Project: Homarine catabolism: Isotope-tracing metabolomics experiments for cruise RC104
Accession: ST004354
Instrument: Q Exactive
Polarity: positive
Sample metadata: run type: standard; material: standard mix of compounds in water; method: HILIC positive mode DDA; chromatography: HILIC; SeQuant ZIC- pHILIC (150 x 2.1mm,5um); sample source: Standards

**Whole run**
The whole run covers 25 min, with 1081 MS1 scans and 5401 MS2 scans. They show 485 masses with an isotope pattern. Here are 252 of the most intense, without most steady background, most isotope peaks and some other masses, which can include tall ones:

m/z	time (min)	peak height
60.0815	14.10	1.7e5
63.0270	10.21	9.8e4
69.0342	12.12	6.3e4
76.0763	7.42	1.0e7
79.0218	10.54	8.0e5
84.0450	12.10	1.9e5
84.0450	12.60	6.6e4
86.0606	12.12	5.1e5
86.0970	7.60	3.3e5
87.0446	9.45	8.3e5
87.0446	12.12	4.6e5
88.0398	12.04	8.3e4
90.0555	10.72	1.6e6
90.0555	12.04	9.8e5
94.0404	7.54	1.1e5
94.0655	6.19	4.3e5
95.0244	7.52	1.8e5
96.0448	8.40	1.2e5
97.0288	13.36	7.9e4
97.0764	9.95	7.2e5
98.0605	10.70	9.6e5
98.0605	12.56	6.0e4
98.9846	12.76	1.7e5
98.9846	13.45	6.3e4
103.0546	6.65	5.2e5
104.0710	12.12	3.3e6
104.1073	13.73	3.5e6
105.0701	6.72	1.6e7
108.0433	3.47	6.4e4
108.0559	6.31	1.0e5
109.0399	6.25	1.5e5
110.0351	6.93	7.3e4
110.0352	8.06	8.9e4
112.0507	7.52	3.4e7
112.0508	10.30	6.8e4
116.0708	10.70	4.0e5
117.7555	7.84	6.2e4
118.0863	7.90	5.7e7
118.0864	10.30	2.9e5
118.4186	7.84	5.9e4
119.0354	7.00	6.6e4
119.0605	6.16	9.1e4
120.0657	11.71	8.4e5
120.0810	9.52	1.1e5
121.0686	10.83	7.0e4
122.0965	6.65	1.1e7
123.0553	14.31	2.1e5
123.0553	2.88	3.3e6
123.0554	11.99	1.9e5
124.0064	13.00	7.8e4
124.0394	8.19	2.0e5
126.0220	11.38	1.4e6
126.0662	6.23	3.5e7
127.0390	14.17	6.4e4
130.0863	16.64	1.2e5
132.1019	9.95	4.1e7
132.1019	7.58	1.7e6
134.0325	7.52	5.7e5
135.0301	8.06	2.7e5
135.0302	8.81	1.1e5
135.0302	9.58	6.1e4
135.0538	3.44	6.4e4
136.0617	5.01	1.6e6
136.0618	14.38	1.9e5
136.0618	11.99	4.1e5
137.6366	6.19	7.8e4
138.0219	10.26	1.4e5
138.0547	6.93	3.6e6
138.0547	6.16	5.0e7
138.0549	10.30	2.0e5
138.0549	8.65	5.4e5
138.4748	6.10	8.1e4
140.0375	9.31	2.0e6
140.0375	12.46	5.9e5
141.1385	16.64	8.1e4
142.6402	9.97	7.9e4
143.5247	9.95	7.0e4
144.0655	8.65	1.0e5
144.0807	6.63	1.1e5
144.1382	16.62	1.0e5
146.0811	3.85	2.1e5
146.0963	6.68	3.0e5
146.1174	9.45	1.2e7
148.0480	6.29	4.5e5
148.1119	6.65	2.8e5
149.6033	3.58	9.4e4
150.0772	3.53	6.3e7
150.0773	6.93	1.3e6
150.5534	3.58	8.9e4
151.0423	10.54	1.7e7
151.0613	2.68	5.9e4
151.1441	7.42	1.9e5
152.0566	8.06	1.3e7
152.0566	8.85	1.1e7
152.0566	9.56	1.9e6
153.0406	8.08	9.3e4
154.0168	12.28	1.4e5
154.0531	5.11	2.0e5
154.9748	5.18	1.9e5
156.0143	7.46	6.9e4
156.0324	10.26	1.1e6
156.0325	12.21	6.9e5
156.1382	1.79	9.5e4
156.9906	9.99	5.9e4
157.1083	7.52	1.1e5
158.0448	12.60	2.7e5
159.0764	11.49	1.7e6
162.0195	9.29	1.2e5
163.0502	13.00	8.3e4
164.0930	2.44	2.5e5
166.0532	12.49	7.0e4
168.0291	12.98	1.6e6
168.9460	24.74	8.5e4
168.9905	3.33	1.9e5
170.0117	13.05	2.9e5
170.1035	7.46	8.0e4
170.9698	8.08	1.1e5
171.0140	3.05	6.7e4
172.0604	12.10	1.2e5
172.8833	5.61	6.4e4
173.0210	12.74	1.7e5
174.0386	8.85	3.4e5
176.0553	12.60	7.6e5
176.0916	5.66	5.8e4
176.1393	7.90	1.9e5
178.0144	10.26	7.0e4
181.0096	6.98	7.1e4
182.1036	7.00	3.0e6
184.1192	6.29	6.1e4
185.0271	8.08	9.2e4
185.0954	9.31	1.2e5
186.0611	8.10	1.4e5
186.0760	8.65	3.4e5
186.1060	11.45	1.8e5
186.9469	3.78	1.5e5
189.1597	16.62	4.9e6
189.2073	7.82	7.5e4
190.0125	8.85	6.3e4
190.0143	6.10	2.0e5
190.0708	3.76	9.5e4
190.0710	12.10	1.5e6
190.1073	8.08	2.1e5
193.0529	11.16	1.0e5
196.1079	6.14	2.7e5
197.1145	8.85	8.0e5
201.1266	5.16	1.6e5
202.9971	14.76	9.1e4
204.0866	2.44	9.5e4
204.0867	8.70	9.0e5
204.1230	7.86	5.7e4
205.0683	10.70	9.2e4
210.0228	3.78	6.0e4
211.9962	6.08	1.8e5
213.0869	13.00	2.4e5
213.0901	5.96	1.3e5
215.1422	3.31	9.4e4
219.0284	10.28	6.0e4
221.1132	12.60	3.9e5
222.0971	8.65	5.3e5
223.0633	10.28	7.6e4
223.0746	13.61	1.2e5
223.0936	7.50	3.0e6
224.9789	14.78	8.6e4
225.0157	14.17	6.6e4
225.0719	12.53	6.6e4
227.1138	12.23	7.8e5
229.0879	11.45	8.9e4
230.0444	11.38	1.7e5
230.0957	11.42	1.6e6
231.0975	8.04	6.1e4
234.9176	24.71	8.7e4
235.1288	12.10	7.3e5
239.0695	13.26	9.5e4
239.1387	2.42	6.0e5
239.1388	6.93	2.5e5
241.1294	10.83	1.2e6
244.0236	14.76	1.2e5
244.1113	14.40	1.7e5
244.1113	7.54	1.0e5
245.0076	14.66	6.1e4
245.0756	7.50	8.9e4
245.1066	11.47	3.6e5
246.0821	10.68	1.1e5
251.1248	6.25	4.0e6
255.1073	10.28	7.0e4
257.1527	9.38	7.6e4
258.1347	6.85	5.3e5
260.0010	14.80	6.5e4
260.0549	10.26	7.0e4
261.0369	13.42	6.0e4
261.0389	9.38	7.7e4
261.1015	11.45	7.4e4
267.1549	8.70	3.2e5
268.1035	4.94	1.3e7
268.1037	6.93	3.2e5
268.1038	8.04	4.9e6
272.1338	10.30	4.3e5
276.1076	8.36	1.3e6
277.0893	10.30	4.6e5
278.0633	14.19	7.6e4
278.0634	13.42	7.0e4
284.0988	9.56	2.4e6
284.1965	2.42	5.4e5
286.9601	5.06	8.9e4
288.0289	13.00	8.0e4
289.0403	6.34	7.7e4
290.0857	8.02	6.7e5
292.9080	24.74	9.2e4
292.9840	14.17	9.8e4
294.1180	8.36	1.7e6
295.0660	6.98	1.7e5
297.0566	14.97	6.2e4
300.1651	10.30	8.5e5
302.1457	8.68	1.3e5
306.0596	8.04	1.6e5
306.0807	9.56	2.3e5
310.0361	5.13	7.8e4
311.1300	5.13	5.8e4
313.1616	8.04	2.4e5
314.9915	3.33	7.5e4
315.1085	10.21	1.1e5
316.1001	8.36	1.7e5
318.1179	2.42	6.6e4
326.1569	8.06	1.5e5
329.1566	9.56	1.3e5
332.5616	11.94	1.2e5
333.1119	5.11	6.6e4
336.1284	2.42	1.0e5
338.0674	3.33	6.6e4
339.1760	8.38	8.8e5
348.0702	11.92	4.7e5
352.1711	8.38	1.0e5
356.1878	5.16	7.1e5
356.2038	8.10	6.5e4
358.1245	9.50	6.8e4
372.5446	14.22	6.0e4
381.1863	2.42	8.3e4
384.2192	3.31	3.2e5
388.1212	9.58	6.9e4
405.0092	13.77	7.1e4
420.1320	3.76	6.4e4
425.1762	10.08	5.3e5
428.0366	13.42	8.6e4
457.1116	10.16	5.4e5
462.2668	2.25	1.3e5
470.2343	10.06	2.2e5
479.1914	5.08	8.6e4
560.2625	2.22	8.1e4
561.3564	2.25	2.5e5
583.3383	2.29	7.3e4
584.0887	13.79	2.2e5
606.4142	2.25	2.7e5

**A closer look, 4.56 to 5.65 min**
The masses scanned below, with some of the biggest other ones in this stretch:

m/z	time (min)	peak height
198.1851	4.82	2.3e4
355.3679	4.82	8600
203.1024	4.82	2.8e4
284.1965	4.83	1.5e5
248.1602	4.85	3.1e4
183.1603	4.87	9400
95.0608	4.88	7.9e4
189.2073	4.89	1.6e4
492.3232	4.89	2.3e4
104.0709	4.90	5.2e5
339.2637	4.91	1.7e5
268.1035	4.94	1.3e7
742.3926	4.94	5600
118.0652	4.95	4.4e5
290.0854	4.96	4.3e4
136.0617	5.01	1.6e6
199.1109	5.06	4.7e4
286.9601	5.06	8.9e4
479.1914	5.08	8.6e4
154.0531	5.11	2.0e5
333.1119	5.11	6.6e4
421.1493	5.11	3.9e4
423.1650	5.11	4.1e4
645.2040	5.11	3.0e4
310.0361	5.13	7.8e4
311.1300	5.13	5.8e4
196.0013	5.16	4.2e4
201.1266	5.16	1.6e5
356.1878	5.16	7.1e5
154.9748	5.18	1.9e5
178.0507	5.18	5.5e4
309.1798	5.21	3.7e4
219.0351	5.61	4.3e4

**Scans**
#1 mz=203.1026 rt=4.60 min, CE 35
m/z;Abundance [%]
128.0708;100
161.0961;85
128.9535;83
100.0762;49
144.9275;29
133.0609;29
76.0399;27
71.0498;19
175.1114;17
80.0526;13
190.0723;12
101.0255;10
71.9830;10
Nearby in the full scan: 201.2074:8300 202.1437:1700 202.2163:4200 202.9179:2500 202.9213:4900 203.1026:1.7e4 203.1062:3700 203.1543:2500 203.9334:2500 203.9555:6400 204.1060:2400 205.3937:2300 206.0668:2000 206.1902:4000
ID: Neutral losses: C2H5NO2 to 128.0708. Small ions: 128.0708 C6H10NO2+, 100.0762 C5H10NO+, 76.0399 C2H6NO2+, 71.0498 C4H7O+.

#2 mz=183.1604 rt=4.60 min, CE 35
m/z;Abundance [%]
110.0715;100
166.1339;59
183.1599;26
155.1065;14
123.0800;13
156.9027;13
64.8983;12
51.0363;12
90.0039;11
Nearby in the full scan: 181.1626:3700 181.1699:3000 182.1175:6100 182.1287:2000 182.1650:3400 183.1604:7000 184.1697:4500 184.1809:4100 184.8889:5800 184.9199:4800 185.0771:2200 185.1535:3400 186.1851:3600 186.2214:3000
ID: Ion formula C9H19N4+; adduct and structure open. Estimated probability 1.00.
Assigned peaks: 183.1599 C9H19N4+ precursor; 166.1339 C9H16N3+ (loss of NH3); 123.0800 C6H9N3+•; 110.0715 C5H8N3+ (loss of C4H11N)

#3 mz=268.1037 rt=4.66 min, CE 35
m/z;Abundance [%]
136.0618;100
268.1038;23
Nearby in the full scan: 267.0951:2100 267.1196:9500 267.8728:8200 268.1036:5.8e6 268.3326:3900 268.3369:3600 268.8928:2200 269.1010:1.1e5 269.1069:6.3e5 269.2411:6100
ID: Ion formula C10H14N5O4+; adduct and structure open. This scan alone may not settle the call. Estimated probability 0.91.
Assigned peaks: 268.1038 C10H14N5O4+ precursor; 136.0618 C5H6N5+
Structure candidates for C10H13N5O4 [M+H]+, most likely first: 2-(hydroxymethyl)-5-(2-imino-1H-purin-9-yl)oxolane-3,4-diol, N=c1nc2c(c[nH]1)ncn2C1OC(CO)C(O)C1O, p=0.11; Adenosine, Nc1ncnc2c1ncn2C1OC(CO)C(O)C1O, p=0.06; 2-(6-aminopurin-9-yl)-5-methoxyoxolane-3,4-diol, COC1OC(n2cnc3c(N)ncnc32)C(O)C1O, p=0.06; other, p=0.77

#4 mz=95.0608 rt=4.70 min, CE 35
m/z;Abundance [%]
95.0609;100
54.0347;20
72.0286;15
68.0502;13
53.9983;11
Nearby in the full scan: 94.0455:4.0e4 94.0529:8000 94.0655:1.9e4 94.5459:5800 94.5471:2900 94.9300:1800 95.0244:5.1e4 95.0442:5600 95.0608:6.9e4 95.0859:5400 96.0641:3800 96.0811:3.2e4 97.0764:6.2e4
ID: Tentative composition C5H7N2+. Estimated probability 0.54. The spectrum may be mixed.
Assigned peaks: 95.0609 C5H7N2+ precursor; 68.0502 C4H6N+ (loss of HCN); 54.0347 C3H4N+ (loss of C2H3N)

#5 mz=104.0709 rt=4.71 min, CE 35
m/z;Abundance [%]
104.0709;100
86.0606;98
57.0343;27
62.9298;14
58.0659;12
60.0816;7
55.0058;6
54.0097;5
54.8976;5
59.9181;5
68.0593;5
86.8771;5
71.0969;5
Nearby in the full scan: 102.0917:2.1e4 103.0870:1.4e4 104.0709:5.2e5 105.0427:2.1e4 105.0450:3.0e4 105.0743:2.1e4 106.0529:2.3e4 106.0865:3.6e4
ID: Likely 3-aminoisobutanoic acid, CC(CN)C(=O)O (C4H9NO2, [M+H]+). Estimated probability 0.77.
Assigned peaks: 104.0709 C4H10NO2+ precursor; 86.0606 C4H8NO+ (loss of H2O); 60.0816 C3H10N+ (loss of CO2); 58.0659 C3H8N+ (loss of CH2O2); 57.0343 C3H5O+ (loss of CH5NO)
Structure candidates for C4H9NO2 [M+H]+, most likely first: 3-aminoisobutanoic acid, CC(CN)C(=O)O, p=0.77; other, p=0.23

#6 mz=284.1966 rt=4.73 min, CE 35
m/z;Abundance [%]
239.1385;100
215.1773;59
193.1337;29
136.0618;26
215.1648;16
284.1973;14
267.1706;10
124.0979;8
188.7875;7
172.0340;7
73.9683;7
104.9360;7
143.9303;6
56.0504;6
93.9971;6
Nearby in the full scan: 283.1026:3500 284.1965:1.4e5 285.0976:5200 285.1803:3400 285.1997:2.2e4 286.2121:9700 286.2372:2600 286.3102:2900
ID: Ion formula C14H26N3O3+; adduct and structure open. This scan alone may not settle the call.

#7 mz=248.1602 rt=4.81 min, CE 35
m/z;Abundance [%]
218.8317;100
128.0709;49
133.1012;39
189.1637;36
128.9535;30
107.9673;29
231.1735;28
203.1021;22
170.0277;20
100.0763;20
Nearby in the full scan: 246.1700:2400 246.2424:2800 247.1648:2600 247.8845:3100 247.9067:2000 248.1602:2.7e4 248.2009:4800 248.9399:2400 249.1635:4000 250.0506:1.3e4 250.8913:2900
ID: Neutral losses: C2H7N to 203.1021. Small ions: 128.0709 C6H10NO2+, 100.0763 C5H10NO+.

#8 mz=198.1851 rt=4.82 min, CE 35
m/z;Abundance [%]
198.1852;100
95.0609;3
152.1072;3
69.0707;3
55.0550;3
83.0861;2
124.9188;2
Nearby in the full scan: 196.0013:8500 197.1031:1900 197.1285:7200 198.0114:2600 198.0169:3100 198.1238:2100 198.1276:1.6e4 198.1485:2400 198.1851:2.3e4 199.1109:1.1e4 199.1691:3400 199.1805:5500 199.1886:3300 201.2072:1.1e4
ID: Tentative composition C12H24NO+. The spectrum may be mixed.

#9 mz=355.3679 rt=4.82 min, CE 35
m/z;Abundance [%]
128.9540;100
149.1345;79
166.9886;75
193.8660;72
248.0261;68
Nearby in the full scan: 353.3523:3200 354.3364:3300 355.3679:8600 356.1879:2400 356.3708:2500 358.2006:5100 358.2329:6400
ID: Ion formula C22H47N2O+; adduct and structure open. This ion alone may not settle the call. Much of the strong signal is not assigned to this ion.

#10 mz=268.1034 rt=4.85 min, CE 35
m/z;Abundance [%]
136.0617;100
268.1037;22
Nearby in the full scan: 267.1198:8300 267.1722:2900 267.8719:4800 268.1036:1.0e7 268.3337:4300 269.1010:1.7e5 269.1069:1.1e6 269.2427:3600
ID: Likely Adenosine, Nc1ncnc2c1ncn2C1OC(CO)C(O)C1O (C10H13N5O4, [M+H]+). Estimated probability 0.81.
Assigned peaks: 268.1037 C10H14N5O4+ precursor; 136.0617 C5H6N5+ protonated adenine
Structure candidates for C10H13N5O4 [M+H]+, most likely first: Adenosine, Nc1ncnc2c1ncn2C1OC(CO)C(O)C1O, p=0.81; other, p=0.19

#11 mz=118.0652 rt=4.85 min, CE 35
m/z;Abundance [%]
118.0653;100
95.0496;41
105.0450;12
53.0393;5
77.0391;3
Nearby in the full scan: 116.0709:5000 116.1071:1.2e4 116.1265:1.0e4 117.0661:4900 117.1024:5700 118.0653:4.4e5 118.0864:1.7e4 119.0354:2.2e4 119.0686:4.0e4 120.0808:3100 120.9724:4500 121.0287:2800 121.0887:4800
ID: Tentative composition C8H8N+.

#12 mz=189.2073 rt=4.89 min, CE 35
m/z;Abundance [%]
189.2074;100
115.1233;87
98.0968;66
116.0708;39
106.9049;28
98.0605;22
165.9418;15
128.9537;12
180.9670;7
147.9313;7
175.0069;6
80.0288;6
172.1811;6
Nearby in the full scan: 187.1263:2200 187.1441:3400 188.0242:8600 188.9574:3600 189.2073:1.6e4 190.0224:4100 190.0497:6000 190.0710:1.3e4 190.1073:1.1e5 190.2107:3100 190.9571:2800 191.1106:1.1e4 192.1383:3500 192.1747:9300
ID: Tentatively NCCCNCCCNCCCN or a related isomer (C9H24N4, [M+H]+). Estimated probability 0.51. Class: Organonitrogen compounds.
Assigned peaks: 189.2074 C9H25N4+ precursor; 172.1811 C9H22N3+ (loss of NH3); 115.1233 C6H15N2+ (loss of C3H10N2); 98.0968 C6H12N+
Structure candidates for C9H24N4 [M+H]+, most likely first: NCCCNCCCNCCCN, p=0.46; other, p=0.54

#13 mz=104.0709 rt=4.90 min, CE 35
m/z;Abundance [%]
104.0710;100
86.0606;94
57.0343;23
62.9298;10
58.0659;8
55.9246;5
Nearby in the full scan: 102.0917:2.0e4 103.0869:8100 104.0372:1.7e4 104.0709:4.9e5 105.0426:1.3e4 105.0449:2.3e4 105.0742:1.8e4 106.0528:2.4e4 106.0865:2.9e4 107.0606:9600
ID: Likely 3-aminoisobutanoic acid, CC(CN)C(=O)O (C4H9NO2, [M+H]+). Estimated probability 0.80.
Assigned peaks: 104.0710 C4H10NO2+ precursor; 86.0606 C4H8NO+ (loss of H2O); 58.0659 C3H8N+ (loss of CH2O2); 57.0343 C3H5O+ (loss of CH5NO)
Structure candidates for C4H9NO2 [M+H]+, most likely first: 3-aminoisobutanoic acid, CC(CN)C(=O)O, p=0.80; other, p=0.20

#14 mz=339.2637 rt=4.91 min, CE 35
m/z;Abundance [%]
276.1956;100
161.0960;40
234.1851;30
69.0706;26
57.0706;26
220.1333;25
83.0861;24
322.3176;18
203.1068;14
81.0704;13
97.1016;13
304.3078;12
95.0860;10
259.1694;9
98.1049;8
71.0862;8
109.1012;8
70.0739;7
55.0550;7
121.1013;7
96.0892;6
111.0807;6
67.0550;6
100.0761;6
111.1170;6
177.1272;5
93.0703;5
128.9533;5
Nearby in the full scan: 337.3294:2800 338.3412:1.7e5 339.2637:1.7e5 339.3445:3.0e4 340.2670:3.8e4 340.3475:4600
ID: Small ions: 121.1013 C9H13+, 111.1170 C8H15+, 111.0807 C7H11O+, 109.1012 C8H13+, 100.0761 C5H10NO+, 97.1016 C7H13+, 95.0860 C7H11+, 93.0703 C7H9+, 83.0861 C6H11+, 81.0704 C6H9+.

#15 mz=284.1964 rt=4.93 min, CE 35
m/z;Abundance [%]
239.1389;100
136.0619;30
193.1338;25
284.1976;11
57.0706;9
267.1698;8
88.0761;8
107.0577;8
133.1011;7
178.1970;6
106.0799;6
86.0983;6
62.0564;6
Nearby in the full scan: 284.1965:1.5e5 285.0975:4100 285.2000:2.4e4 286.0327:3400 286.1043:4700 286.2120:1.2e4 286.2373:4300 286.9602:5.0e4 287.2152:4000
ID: Tentative composition C14H26N3O3+. Estimated probability 0.86.
Assigned peaks: 284.1976 C14H26N3O3+ precursor; 239.1389 C12H19N2O3+ (loss of C2H7N); 193.1338 C11H17N2O+ (loss of C3H9NO2); 133.1011 C10H13+; 88.0761 C4H10NO+; 57.0706 C4H9+

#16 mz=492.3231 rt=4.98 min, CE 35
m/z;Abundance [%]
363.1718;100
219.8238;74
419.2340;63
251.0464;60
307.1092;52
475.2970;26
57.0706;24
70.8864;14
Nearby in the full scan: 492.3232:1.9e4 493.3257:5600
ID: C28H47NO4P+; most likely C28H43O4P as [M+NH4]+. No structure assigned.

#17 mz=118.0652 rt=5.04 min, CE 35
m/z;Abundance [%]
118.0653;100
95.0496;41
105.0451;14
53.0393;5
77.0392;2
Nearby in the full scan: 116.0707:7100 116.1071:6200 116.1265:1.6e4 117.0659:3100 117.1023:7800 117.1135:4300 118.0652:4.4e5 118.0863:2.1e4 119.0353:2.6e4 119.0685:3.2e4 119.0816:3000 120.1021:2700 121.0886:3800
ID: Tentative composition C8H8N+.

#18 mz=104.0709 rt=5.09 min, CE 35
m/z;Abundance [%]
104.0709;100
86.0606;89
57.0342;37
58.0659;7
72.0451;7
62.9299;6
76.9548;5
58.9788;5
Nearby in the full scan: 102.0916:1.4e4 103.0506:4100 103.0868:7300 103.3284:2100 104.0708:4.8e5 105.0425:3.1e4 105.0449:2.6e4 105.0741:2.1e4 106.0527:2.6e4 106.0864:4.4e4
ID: Likely 3-aminoisobutanoic acid, CC(CN)C(=O)O (C4H9NO2, [M+H]+). Estimated probability 0.79.
Assigned peaks: 104.0709 C4H10NO2+ precursor; 86.0606 C4H8NO+ (loss of H2O); 72.0451 C3H6NO+ (loss of CH4O); 58.0659 C3H8N+ (loss of CH2O2); 57.0342 C3H5O+ (loss of CH5NO)
Structure candidates for C4H9NO2 [M+H]+, most likely first: 3-aminoisobutanoic acid, CC(CN)C(=O)O, p=0.79; other, p=0.21

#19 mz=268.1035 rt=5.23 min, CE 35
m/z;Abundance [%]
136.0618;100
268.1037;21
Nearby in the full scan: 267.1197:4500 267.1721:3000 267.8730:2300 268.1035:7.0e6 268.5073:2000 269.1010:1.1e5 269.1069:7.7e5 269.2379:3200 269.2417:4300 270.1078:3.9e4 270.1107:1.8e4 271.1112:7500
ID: Ion formula C10H14N5O4+; adduct and structure open. This scan alone may not settle the call. Estimated probability 0.97.
Assigned peaks: 268.1037 C10H14N5O4+ precursor; 136.0618 C5H6N5+
Structure candidates for C10H13N5O4 [M+H]+, most likely first: 2-(hydroxymethyl)-5-(2-imino-1H-purin-9-yl)oxolane-3,4-diol, N=c1nc2c(c[nH]1)ncn2C1OC(CO)C(O)C1O, p=0.29; 2-(6-aminopurin-9-yl)-5-methoxyoxolane-3,4-diol, COC1OC(n2cnc3c(N)ncnc32)C(O)C1O, p=0.09; Adenosine, Nc1ncnc2c1ncn2C1OC(CO)C(O)C1O, p=0.08; 2-(hydroxymethyl)-5-(6-imino-7H-purin-1-yl)oxolane-3,4-diol, N=c1c2[nH]cnc2ncn1C1OC(CO)C(O)C1O, p=0.03; other, p=0.51

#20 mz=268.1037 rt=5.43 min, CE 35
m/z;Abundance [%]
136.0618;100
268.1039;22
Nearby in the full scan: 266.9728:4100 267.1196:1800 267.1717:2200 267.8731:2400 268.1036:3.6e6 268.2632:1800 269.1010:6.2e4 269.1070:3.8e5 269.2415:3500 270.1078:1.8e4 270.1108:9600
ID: Ion formula C10H14N5O4+; adduct and structure open. This scan alone may not settle the call. Estimated probability 0.94.
Assigned peaks: 268.1039 C10H14N5O4+ precursor; 136.0618 C5H6N5+
Structure candidates for C10H13N5O4 [M+H]+, most likely first: 2-(hydroxymethyl)-5-(2-imino-1H-purin-9-yl)oxolane-3,4-diol, N=c1nc2c(c[nH]1)ncn2C1OC(CO)C(O)C1O, p=0.11; Adenosine, Nc1ncnc2c1ncn2C1OC(CO)C(O)C1O, p=0.06; 2-(6-aminopurin-9-yl)-5-methoxyoxolane-3,4-diol, COC1OC(n2cnc3c(N)ncnc32)C(O)C1O, p=0.05; Nc1nncc2c1ncn2C1OC(CO)C(O)C1O, p=0.03; other, p=0.75

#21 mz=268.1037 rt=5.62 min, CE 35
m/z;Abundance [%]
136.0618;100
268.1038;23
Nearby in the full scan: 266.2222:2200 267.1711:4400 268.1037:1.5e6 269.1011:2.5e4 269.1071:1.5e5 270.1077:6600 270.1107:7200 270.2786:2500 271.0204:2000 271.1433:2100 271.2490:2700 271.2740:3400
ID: Ion formula C10H14N5O4+; adduct and structure open. This scan alone may not settle the call. Estimated probability 0.97.
Assigned peaks: 268.1038 C10H14N5O4+ precursor; 136.0618 C5H6N5+
Structure candidates for C10H13N5O4 [M+H]+, most likely first: 2-(hydroxymethyl)-5-(2-imino-1H-purin-9-yl)oxolane-3,4-diol, N=c1nc2c(c[nH]1)ncn2C1OC(CO)C(O)C1O, p=0.12; 2-(6-aminopurin-9-yl)-5-methoxyoxolane-3,4-diol, COC1OC(n2cnc3c(N)ncnc32)C(O)C1O, p=0.08; Adenosine, Nc1ncnc2c1ncn2C1OC(CO)C(O)C1O, p=0.07; 2-(hydroxymethyl)-5-(6-imino-7H-purin-1-yl)oxolane-3,4-diol, N=c1c2[nH]cnc2ncn1C1OC(CO)C(O)C1O, p=0.03; other, p=0.70

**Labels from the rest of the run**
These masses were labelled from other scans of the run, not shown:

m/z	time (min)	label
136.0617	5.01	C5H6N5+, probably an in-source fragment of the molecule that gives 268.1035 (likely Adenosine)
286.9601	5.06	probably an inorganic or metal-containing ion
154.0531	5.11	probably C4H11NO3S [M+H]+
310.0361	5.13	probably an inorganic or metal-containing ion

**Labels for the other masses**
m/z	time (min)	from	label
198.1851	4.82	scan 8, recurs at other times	tentatively C12H24NO+ (the spectrum may be mixed) (perhaps background, or a peak's tail)
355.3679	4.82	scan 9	probably C22H47N2O+ (the spectrum may be mixed)
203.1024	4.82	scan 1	unassigned
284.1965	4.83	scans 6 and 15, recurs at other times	probably C14H26N3O3+ (perhaps background, or a peak's tail)
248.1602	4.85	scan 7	unassigned
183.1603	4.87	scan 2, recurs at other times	C9H19N4+ (perhaps background, or a peak's tail)
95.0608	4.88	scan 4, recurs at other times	tentatively C5H7N2+ (the spectrum may be mixed) (perhaps background, or a peak's tail)
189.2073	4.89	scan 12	tentatively NCCCNCCCNCCCN or an isomer, C9H24N4 [M+H]+, usually a lab contaminant
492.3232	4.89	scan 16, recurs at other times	probably C28H43O4P [M+NH4]+ (perhaps background, or a peak's tail)
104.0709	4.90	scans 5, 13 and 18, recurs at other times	likely 3-aminoisobutanoic acid, C4H9NO2 [M+H]+ (perhaps background, or a peak's tail)
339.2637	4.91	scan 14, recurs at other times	unassigned (perhaps background, or a peak's tail)
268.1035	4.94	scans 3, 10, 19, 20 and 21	likely Adenosine, C10H13N5O4 [M+H]+
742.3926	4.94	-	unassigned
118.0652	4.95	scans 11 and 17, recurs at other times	tentatively C8H8N+ (perhaps background, or a peak's tail)
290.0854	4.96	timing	probably [M+Na]+ of the molecule that gives 268.1035 (likely Adenosine)
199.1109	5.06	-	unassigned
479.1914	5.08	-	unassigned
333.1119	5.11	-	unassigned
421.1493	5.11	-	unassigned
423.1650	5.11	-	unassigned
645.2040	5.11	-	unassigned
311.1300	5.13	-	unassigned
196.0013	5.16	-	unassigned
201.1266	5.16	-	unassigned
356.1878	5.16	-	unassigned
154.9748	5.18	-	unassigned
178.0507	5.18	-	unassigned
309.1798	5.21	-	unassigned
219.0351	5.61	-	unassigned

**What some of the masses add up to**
- At 4.94 min, 3 masses probably come from one molecule, likely Adenosine (C10H13N5O4): 268.1035 [M+H]+, 290.0854 [M+Na]+ and 136.0617 fragment.